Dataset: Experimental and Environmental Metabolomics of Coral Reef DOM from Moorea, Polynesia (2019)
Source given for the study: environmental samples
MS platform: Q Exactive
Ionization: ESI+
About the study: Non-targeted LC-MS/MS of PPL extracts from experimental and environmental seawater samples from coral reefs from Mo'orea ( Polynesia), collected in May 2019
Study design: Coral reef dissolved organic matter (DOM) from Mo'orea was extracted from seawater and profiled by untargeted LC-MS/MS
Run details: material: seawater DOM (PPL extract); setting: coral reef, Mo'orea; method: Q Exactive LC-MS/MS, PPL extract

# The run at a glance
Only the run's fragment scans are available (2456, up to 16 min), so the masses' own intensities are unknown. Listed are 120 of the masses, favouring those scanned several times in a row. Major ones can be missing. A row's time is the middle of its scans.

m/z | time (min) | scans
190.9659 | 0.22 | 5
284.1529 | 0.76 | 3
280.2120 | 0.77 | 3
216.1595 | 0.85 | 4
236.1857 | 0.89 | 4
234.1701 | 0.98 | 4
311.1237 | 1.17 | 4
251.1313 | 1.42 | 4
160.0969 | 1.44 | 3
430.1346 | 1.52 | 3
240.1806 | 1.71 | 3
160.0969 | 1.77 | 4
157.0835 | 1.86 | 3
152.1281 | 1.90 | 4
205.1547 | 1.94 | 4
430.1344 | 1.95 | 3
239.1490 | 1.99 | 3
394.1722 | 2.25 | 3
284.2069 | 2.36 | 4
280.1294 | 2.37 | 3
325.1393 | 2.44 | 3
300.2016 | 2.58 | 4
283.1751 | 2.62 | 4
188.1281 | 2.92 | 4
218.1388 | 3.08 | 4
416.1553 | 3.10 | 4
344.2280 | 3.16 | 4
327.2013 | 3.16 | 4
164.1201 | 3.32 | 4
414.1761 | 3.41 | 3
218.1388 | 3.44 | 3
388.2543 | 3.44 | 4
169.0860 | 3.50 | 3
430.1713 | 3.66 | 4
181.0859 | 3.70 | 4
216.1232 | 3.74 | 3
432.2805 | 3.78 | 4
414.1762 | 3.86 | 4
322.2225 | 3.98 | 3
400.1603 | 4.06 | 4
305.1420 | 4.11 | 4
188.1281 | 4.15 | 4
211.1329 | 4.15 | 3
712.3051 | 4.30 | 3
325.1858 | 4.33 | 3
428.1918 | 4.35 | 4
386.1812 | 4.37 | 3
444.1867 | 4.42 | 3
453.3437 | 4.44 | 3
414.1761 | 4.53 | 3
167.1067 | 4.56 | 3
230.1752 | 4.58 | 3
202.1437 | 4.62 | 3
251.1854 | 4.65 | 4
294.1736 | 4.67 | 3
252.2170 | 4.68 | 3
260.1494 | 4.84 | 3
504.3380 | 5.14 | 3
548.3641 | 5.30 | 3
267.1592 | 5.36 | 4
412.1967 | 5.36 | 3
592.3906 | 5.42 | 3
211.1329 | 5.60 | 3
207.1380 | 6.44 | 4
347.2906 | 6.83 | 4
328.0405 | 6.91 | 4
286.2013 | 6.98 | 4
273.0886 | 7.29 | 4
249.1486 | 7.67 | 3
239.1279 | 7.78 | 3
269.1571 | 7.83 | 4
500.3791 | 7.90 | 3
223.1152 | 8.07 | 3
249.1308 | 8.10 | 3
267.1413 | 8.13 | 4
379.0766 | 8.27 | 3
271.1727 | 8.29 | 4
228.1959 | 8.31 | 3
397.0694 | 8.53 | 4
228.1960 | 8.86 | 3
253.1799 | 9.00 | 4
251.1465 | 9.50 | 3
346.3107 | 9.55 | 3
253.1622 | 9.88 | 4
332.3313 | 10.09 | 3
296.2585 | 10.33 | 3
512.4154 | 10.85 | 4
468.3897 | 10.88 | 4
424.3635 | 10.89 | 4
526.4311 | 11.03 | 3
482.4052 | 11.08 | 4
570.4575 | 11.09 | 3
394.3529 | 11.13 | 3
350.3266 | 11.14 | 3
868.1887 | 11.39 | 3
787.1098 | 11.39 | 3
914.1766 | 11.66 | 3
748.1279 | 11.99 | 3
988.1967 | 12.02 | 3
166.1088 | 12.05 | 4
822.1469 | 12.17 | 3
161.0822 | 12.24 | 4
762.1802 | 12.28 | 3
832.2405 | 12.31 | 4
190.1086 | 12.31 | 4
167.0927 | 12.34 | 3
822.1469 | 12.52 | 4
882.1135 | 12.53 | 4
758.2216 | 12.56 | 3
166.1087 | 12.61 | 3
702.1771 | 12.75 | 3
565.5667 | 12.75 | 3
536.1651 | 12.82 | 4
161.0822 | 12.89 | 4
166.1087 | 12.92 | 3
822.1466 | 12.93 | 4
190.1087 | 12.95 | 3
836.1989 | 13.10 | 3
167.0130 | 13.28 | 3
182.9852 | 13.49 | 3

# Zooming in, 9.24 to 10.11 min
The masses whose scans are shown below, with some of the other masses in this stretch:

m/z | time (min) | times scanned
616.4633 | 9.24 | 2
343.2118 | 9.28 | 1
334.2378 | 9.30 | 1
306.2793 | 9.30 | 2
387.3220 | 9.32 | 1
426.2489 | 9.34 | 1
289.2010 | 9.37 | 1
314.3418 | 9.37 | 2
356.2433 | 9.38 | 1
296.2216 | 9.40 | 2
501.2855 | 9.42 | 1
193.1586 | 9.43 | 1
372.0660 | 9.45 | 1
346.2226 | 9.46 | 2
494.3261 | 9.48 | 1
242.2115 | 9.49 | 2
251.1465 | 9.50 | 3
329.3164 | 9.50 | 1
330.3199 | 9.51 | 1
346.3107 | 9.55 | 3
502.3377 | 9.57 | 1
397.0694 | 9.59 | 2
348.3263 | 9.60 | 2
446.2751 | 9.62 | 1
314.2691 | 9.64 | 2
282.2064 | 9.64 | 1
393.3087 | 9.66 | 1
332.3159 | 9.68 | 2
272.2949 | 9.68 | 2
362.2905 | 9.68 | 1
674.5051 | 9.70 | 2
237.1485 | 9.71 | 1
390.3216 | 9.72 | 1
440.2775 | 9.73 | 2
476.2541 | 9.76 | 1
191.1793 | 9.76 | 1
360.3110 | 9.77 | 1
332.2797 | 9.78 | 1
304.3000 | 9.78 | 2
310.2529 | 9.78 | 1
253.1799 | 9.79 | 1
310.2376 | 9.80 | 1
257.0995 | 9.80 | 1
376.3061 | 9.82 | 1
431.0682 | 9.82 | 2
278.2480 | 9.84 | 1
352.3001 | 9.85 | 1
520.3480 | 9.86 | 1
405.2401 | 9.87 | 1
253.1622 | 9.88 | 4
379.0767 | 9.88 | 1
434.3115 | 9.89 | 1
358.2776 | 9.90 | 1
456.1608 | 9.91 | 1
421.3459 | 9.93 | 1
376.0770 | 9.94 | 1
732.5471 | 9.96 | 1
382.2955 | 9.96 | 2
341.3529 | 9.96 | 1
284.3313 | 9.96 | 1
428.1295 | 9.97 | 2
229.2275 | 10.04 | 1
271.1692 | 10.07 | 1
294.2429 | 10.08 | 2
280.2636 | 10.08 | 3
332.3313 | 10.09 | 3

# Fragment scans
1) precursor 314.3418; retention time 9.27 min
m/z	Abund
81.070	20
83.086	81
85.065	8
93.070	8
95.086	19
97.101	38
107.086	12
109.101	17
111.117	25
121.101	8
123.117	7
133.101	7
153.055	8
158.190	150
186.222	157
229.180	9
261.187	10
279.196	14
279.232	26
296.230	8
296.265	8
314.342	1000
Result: Composition C20H44NO+; not identified further.
Fragment ions: 81.070: C6H9+; 83.086: C6H11+; 85.065: C5H9O+; 95.086: C7H11+; 97.101: C7H13+; 109.101: C8H13+; 111.117: C8H15+; 123.117: C9H15+; 158.190: C10H24N+; 186.222: C12H28N+; 314.342: precursor

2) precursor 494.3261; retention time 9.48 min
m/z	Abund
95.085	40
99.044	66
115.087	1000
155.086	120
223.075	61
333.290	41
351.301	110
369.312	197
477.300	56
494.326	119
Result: Best ion formula, uncertain: C23H48N3O6S+. Likely class: Carboxylic acids and derivatives.
Fragment ions: 95.085: C7H11+; 99.044: C5H7O2+; 115.087: C5H11N2O+; 155.086: C12H11+; 333.290: C21H37N2O+; 351.301: C21H39N2O2+; 369.312: C21H41N2O3+; 477.300: C23H45N2O6S+ (loss of NH3); 494.326: precursor

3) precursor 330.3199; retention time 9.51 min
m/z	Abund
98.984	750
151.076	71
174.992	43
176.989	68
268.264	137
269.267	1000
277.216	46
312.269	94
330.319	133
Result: Composition C19H41N2O2+; not identified further. The selected precursor is its M+1 isotope peak.

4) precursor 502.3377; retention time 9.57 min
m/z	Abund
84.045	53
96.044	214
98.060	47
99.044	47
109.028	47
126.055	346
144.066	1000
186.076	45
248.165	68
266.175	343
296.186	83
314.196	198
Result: Composition C26H48NO8+; not identified further.
Fragment ions: 84.045: C4H6NO+; 96.044: C5H6NO+; 98.060: C5H8NO+; 99.044: C5H7O2+; 109.028: C6H5O2+; 126.055: C6H8NO2+; 144.066: C6H10NO3+; 186.076: C8H12NO4+; 248.165: C15H22NO2+; 266.175: C15H24NO3+; 296.186: C16H26NO4+; 314.196: C16H28NO5+

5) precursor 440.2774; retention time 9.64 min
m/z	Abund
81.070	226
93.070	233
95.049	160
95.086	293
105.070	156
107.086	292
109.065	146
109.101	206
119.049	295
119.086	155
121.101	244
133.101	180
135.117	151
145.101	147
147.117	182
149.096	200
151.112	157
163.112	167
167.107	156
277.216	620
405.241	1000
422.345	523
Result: Precursor loses H2O + NH3 to 405.241. Small ions: 167.107 C10H15O2+, 163.112 C11H15O+, 151.112 C10H15O+, 149.096 C10H13O+, 147.117 C11H15+, 145.101 C11H13+, 135.117 C10H15+, 133.101 C10H13+, 121.101 C9H13+, 119.086 C9H11+, 109.101 C8H13+, 109.065 C7H9O+, 107.086 C8H11+, 105.070 C8H9+, 95.086 C7H11+, 95.049 C6H7O+, 93.070 C7H9+, 81.070 C6H9+.

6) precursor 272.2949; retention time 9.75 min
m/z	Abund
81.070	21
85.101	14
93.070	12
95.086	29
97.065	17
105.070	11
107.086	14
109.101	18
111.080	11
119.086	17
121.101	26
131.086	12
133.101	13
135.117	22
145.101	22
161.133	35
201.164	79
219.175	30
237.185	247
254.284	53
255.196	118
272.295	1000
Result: Composition C17H38NO+; not identified further. This scan alone may not settle the call.

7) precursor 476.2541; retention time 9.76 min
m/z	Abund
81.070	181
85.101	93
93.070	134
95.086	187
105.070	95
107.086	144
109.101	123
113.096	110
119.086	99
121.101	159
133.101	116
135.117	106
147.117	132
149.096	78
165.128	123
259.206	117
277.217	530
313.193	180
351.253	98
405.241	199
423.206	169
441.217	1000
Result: Precursor loses H2O + NH3 to 441.217. Small ions: 165.128 C11H17O+, 149.096 C10H13O+, 147.117 C11H15+, 135.117 C10H15+, 133.101 C10H13+, 121.101 C9H13+, 119.086 C9H11+, 113.096 C7H13O+, 109.101 C8H13+, 107.086 C8H11+, 105.070 C8H9+, 95.086 C7H11+, 93.070 C7H9+, 85.101 C6H13+, 81.070 C6H9+.

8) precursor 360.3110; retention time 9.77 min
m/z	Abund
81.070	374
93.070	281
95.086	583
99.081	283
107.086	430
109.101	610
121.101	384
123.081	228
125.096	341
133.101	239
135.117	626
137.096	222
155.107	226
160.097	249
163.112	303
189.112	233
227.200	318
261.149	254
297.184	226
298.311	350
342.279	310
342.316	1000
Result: Composition C20H42NO4+; not identified further.
Fragment ions: 81.070: C6H9+; 93.070: C7H9+; 95.086: C7H11+; 99.081: C6H11O+; 107.086: C8H11+; 109.101: C8H13+; 121.101: C9H13+; 123.081: C8H11O+; 125.096: C8H13O+; 133.101: C10H13+; 135.117: C10H15+; 137.096: C9H13O+; 155.107: C9H15O2+; 160.097: C7H14NO3+; 163.112: C11H15O+; 189.112: C9H17O4+; 227.200: C14H27O2+; 298.311: C19H40NO+ (loss of CH2O3)

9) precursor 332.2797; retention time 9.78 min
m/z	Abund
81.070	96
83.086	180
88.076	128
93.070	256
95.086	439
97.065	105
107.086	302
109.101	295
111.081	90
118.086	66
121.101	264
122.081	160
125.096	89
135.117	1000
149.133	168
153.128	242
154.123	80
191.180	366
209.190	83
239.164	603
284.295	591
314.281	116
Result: Ion C18H38NO4+, likely [M+NH4]+ of C18H34O4; structure open.
Fragment ions: 81.070: C6H9+; 83.086: C6H11+; 93.070: C7H9+; 95.086: C7H11+; 97.065: C6H9O+; 107.086: C8H11+; 109.101: C8H13+; 111.081: C7H11O+; 121.101: C9H13+; 125.096: C8H13O+; 135.117: C10H15+; 149.133: C11H17+; 153.128: C10H17O+; 154.123: C9H16NO+

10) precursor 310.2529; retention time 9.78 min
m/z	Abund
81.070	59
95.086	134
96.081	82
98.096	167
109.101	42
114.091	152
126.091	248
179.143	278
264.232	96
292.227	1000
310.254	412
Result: Small ions: 98.096 C6H12N+, 96.081 C6H10N+, 95.086 C7H11+, 81.070 C6H9+.

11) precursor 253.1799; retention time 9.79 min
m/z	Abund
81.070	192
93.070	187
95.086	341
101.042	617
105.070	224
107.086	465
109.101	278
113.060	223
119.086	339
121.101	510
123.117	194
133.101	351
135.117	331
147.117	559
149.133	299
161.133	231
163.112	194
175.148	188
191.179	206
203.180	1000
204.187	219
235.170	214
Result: Composition C15H25O3+; not identified further.
Fragment ions: 81.070: C6H9+; 93.070: C7H9+; 95.086: C7H11+; 105.070: C8H9+; 107.086: C8H11+; 109.101: C8H13+; 113.060: C6H9O2+; 119.086: C9H11+; 121.101: C9H13+; 123.117: C9H15+; 133.101: C10H13+; 135.117: C10H15+; 147.117: C11H15+; 149.133: C11H17+; 161.133: C12H17+ (loss of C3H8O3); 163.112: C11H15O+ (loss of C4H10O2); 175.148: C13H19+ (loss of C2H6O3); 191.179: C14H23+ (loss of CH2O3); 235.170: C15H23O2+ (loss of H2O)

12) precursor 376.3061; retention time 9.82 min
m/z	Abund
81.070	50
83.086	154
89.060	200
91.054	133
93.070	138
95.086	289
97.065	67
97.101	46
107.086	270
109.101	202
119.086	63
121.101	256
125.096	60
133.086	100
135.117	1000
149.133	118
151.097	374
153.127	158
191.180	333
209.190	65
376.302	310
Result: Ion C20H42NO5+, likely [M+NH4]+ of C20H38O5; structure open.
Fragment ions: 81.070: C6H9+; 83.086: C6H11+; 91.054: C7H7+; 93.070: C7H9+; 95.086: C7H11+; 97.065: C6H9O+; 97.101: C7H13+; 107.086: C8H11+; 109.101: C8H13+; 119.086: C9H11+; 121.101: C9H13+; 125.096: C8H13O+; 135.117: C10H15+; 149.133: C11H17+; 151.097: C6H15O4+; 153.127: C10H17O+; 191.180: C14H23+; 376.302: precursor

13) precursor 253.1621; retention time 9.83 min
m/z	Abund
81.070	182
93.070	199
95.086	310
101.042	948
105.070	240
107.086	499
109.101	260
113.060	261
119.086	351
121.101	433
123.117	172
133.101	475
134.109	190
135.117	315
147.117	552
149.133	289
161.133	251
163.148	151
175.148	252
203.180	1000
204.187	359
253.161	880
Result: Best ion formula, uncertain: C15H25OS+.
Fragment ions: 81.070: C6H9+; 93.070: C7H9+; 95.086: C7H11+; 101.042: C5H9S+; 105.070: C8H9+; 107.086: C8H11+; 109.101: C8H13+; 119.086: C9H11+; 121.101: C9H13+; 123.117: C9H15+; 133.101: C10H13+; 134.109: C10H14+•; 135.117: C10H15+; 147.117: C11H15+; 149.133: C11H17+; 161.133: C12H17+ (loss of C3H8OS); 163.148: C12H19+ (loss of C3H6OS); 175.148: C13H19+ (loss of C2H6OS); 203.180: C15H23+ (loss of H2OS); 204.187: C15H24+•; 253.161: precursor

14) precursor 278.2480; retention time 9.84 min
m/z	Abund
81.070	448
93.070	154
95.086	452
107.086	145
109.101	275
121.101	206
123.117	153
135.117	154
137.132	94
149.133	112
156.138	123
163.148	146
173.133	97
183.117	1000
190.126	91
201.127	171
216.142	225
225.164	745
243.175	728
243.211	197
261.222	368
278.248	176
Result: Composition C18H32NO+; not identified further. This scan alone may not settle the call.
Fragment ions: 81.070: C6H9+; 93.070: C7H9+; 95.086: C7H11+; 107.086: C8H11+; 109.101: C8H13+; 121.101: C9H13+; 123.117: C9H15+; 135.117: C10H15+; 137.132: C10H17+; 149.133: C11H17+; 156.138: C9H18NO+; 163.148: C12H19+; 243.211: C18H27+ (loss of H2O + NH3); 261.222: C18H29O+ (loss of NH3); 278.248: precursor

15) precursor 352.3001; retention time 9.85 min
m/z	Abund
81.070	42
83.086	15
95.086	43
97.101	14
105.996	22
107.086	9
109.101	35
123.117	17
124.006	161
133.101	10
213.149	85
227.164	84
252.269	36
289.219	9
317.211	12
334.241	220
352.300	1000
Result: Small ions: 123.117 C9H15+, 109.101 C8H13+, 97.101 C7H13+, 95.086 C7H11+, 83.086 C6H11+, 81.070 C6H9+.

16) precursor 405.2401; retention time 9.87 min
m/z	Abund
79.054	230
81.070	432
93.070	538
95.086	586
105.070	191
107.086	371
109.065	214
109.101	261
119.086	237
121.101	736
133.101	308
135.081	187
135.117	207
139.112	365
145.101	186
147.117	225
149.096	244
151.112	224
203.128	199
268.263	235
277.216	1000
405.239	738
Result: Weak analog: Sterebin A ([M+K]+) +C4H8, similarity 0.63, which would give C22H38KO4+. Formula candidates: C20H38O6P+ 0.85; C25H34NaO3+ 0.10. Top candidate: [M+H]+ of C20H37O6P. If C20H38O6P+: fragments: 277.216 C18H29O2+, 151.112 C10H15O+, 149.096 C10H13O+, 147.117 C11H15+, 145.101 C11H13+, 139.112 C9H15O+, 135.117 C10H15+, 135.081 C9H11O+, 133.101 C10H13+, 121.101 C9H13+, 119.086 C9H11+, 109.101 C8H13+, 109.065 C7H9O+, 107.086 C8H11+, 105.070 C8H9+, 95.086 C7H11+, 93.070 C7H9+, 81.070 C6H9+, 79.054 C6H7+.

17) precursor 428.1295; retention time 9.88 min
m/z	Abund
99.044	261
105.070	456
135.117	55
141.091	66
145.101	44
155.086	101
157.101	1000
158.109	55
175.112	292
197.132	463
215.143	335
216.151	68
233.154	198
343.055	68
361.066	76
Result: Formula candidates: C17H22N3O10+ 0.38. Small ions: 157.101 C12H13+, 155.086 C12H11+, 141.091 C8H13O2+, 135.117 C10H15+, 105.070 C8H9+, 99.044 C5H7O2+.

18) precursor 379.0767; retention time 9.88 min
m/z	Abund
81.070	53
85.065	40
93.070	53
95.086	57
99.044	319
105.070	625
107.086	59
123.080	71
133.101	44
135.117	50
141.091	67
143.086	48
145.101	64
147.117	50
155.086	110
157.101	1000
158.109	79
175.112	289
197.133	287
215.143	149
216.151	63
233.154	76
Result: Formula candidates: C16H15N2O9+ 0.30; C19H20ClO4S+ 0.10. Small ions: 157.101 C12H13+, 155.086 C12H11+, 145.101 C11H13+, 141.091 C8H13O2+, 135.117 C10H15+, 123.080 C8H11O+, 107.086 C8H11+, 105.070 C8H9+, 99.044 C5H7O2+, 95.086 C7H11+, 93.070 C7H9+, 81.070 C6H9+.

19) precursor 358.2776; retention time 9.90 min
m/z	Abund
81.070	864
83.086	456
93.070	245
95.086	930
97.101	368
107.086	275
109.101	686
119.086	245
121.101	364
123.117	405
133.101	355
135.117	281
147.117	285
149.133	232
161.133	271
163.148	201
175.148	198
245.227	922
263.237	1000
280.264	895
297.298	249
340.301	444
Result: Formula candidates: C20H40NO2S+ 0.74. Top candidate: [M+H]+ of C20H39NO2S. If C20H40NO2S+: fragments: 280.264 C18H34NO+, 263.237 C18H31O+, 245.227 C18H29+, 175.148 C13H19+, 163.148 C12H19+, 161.133 C12H17+, 149.133 C11H17+, 147.117 C11H15+, 135.117 C10H15+, 133.101 C10H13+, 123.117 C9H15+, 121.101 C9H13+, 119.086 C9H11+, 109.101 C8H13+, 107.086 C8H11+, 97.101 C7H13+, 95.086 C7H11+, 93.070 C7H9+, 83.086 C6H11+, 81.070 C6H9+.

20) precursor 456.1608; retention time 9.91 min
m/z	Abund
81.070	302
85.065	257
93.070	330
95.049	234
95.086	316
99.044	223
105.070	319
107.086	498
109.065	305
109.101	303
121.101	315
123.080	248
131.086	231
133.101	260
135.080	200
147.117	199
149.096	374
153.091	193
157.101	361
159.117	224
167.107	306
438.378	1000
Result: Small ions: 159.117 C12H15+, 157.101 C12H13+, 153.091 C9H13O2+, 149.096 C10H13O+, 147.117 C11H15+, 135.080 C9H11O+, 133.101 C10H13+, 131.086 C10H11+, 123.080 C8H11O+, 121.101 C9H13+, 109.101 C8H13+, 109.065 C7H9O+, 107.086 C8H11+, 105.070 C8H9+, 99.044 C5H7O2+, 95.086 C7H11+, 95.049 C6H7O+, 93.070 C7H9+, 85.065 C5H9O+, 81.070 C6H9+.

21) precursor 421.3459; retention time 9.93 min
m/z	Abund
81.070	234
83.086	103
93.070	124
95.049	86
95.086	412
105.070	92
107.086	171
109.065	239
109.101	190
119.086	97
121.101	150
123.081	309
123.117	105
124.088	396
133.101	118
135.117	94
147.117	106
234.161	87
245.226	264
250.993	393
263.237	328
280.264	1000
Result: Small ions: 147.117 C11H15+, 135.117 C10H15+, 133.101 C10H13+, 123.117 C9H15+, 123.081 C8H11O+, 121.101 C9H13+, 119.086 C9H11+, 109.101 C8H13+, 109.065 C7H9O+, 107.086 C8H11+, 105.070 C8H9+, 95.086 C7H11+, 95.049 C6H7O+, 93.070 C7H9+, 83.086 C6H11+, 81.070 C6H9+.

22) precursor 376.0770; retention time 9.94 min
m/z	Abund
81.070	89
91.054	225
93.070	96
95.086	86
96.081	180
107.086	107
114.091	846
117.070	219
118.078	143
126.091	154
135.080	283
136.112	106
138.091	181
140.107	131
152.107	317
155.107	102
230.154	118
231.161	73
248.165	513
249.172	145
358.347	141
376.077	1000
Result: Small ions: 155.107 C9H15O2+, 152.107 C9H14NO+, 140.107 C8H14NO+, 138.091 C8H12NO+, 136.112 C9H14N+, 135.080 C9H11O+, 126.091 C7H12NO+, 117.070 C9H9+, 114.091 C6H12NO+, 107.086 C8H11+, 96.081 C6H10N+, 95.086 C7H11+, 93.070 C7H9+, 91.054 C7H7+, 81.070 C6H9+. Often a marker: 91.054 (benzyl or tropylium); isomers are possible.

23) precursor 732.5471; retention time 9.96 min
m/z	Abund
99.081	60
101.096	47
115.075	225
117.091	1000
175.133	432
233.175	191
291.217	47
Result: Likely PPG (12), CC(O)COC(C)COC(C)COC(C)COC(C)COC(C)COC(C)COC(C)COC(C)COC(C)COC(C)COC(C)CO (C36H74O13, [M+NH4]+). Likely class: Organooxygen compounds.
Chance of each structure for C36H74O13 [M+NH4]+: 0.89 PPG (12), CC(O)COC(C)COC(C)COC(C)COC(C)COC(C)COC(C)COC(C)COC(C)COC(C)COC(C)COC(C)CO; 0.11 none of these
Fragment ions: 99.081: C6H11O+; 101.096: C6H13O+; 115.075: C6H11O2+; 117.091: C6H13O2+; 175.133: C9H19O3+; 233.175: C12H25O4+; 291.217: C15H31O5+

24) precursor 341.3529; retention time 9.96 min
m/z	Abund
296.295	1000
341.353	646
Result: [M+H]+ of C21H44N2O; a weak lead is N-[3-(dimethylamino)propyl]hexadecanamide, CCCCCCCCCCCCCCCC(=O)NCCCN(C)C or something close to it.
Fragment ions: 296.295: C19H38NO+ (loss of C2H7N); 341.353: precursor

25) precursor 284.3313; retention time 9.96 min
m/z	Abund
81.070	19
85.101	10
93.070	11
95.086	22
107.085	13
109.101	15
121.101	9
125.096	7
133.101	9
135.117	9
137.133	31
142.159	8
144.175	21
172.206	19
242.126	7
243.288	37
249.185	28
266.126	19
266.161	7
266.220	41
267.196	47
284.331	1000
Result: Composition C19H42N+; not identified further. This scan alone may not settle the call.

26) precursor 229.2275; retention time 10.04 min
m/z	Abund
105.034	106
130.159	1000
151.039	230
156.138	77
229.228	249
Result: Ion C13H29N2O+, likely [M+H]+ of C13H28N2O; structure open.
Chance of each structure for C13H28N2O [M+H]+: 0.22 1,1,3-tributylurea, CCCCNC(=O)N(CCCC)CCCC; 0.78 none of these
Fragment ions: 130.159: C8H20N+ (loss of C5H9NO); 156.138: C9H18NO+ (loss of C4H11N); 229.228: precursor

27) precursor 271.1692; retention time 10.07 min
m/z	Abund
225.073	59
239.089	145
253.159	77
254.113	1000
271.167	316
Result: Composition C18H23O2+; not identified further. Some main peaks are unassigned, so the spectrum may be mixed.

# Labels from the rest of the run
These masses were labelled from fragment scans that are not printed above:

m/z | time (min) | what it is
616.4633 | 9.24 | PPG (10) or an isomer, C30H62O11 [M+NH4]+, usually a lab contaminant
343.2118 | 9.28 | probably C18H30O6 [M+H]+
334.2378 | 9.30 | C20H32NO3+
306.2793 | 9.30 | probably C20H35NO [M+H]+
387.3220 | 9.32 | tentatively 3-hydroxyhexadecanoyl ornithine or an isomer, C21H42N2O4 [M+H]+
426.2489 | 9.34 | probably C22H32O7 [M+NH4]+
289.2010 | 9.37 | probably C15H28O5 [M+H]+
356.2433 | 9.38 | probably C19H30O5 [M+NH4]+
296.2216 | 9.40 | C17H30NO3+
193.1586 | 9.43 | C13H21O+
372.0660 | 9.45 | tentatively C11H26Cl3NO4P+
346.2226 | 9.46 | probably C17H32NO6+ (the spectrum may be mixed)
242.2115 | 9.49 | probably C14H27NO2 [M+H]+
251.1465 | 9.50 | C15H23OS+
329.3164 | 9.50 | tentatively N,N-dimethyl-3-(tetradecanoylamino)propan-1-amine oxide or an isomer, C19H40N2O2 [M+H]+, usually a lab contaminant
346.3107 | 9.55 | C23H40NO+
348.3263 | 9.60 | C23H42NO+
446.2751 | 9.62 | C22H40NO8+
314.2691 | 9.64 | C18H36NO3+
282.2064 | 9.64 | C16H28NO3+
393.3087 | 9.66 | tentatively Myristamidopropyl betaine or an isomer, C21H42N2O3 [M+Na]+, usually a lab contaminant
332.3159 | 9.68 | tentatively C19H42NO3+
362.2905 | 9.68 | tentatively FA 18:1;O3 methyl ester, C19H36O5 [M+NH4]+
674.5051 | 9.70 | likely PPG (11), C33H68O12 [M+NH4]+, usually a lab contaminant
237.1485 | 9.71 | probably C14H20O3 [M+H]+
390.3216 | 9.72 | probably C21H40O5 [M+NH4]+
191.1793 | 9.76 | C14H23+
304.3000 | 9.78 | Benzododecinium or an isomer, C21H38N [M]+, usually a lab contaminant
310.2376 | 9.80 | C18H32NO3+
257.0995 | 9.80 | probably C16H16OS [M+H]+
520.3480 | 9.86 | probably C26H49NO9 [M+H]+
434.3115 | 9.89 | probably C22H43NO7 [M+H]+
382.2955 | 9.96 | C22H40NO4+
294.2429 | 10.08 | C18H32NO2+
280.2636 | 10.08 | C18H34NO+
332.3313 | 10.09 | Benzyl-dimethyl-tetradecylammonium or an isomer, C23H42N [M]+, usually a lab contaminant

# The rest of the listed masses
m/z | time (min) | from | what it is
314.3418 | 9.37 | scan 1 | C20H44NO+
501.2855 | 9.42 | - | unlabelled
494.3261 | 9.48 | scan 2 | tentatively C23H48N3O6S+
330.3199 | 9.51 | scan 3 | perhaps an isotope peak of C19H41N2O2+
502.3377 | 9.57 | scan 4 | C26H48NO8+
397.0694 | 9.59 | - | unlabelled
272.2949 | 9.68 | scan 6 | probably C17H38NO+
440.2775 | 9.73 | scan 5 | unlabelled
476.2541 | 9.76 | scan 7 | unlabelled
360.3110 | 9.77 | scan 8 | C20H42NO4+
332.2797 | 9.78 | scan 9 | probably C18H34O4 [M+NH4]+
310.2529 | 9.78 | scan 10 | unlabelled
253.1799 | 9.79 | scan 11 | C15H25O3+
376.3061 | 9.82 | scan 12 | probably C20H38O5 [M+NH4]+
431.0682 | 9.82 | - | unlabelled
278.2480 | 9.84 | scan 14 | probably C18H32NO+
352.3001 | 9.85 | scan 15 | unlabelled
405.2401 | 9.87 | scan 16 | unlabelled
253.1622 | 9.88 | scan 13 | tentatively C15H25OS+
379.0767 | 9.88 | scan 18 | unlabelled
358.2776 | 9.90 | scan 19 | unlabelled
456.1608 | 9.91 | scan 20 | unlabelled
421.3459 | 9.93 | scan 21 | unlabelled
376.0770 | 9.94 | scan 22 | unlabelled
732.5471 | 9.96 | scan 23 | likely PPG (12), C36H74O13 [M+NH4]+, usually a lab contaminant
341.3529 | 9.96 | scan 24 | tentatively N-[3-(dimethylamino)propyl]hexadecanamide or an isomer, C21H44N2O [M+H]+, usually a lab contaminant
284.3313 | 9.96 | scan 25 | probably C19H42N+
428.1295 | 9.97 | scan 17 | unlabelled
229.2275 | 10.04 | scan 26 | probably C13H28N2O [M+H]+
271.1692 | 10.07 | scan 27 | probably C18H23O2+ (the spectrum may be mixed)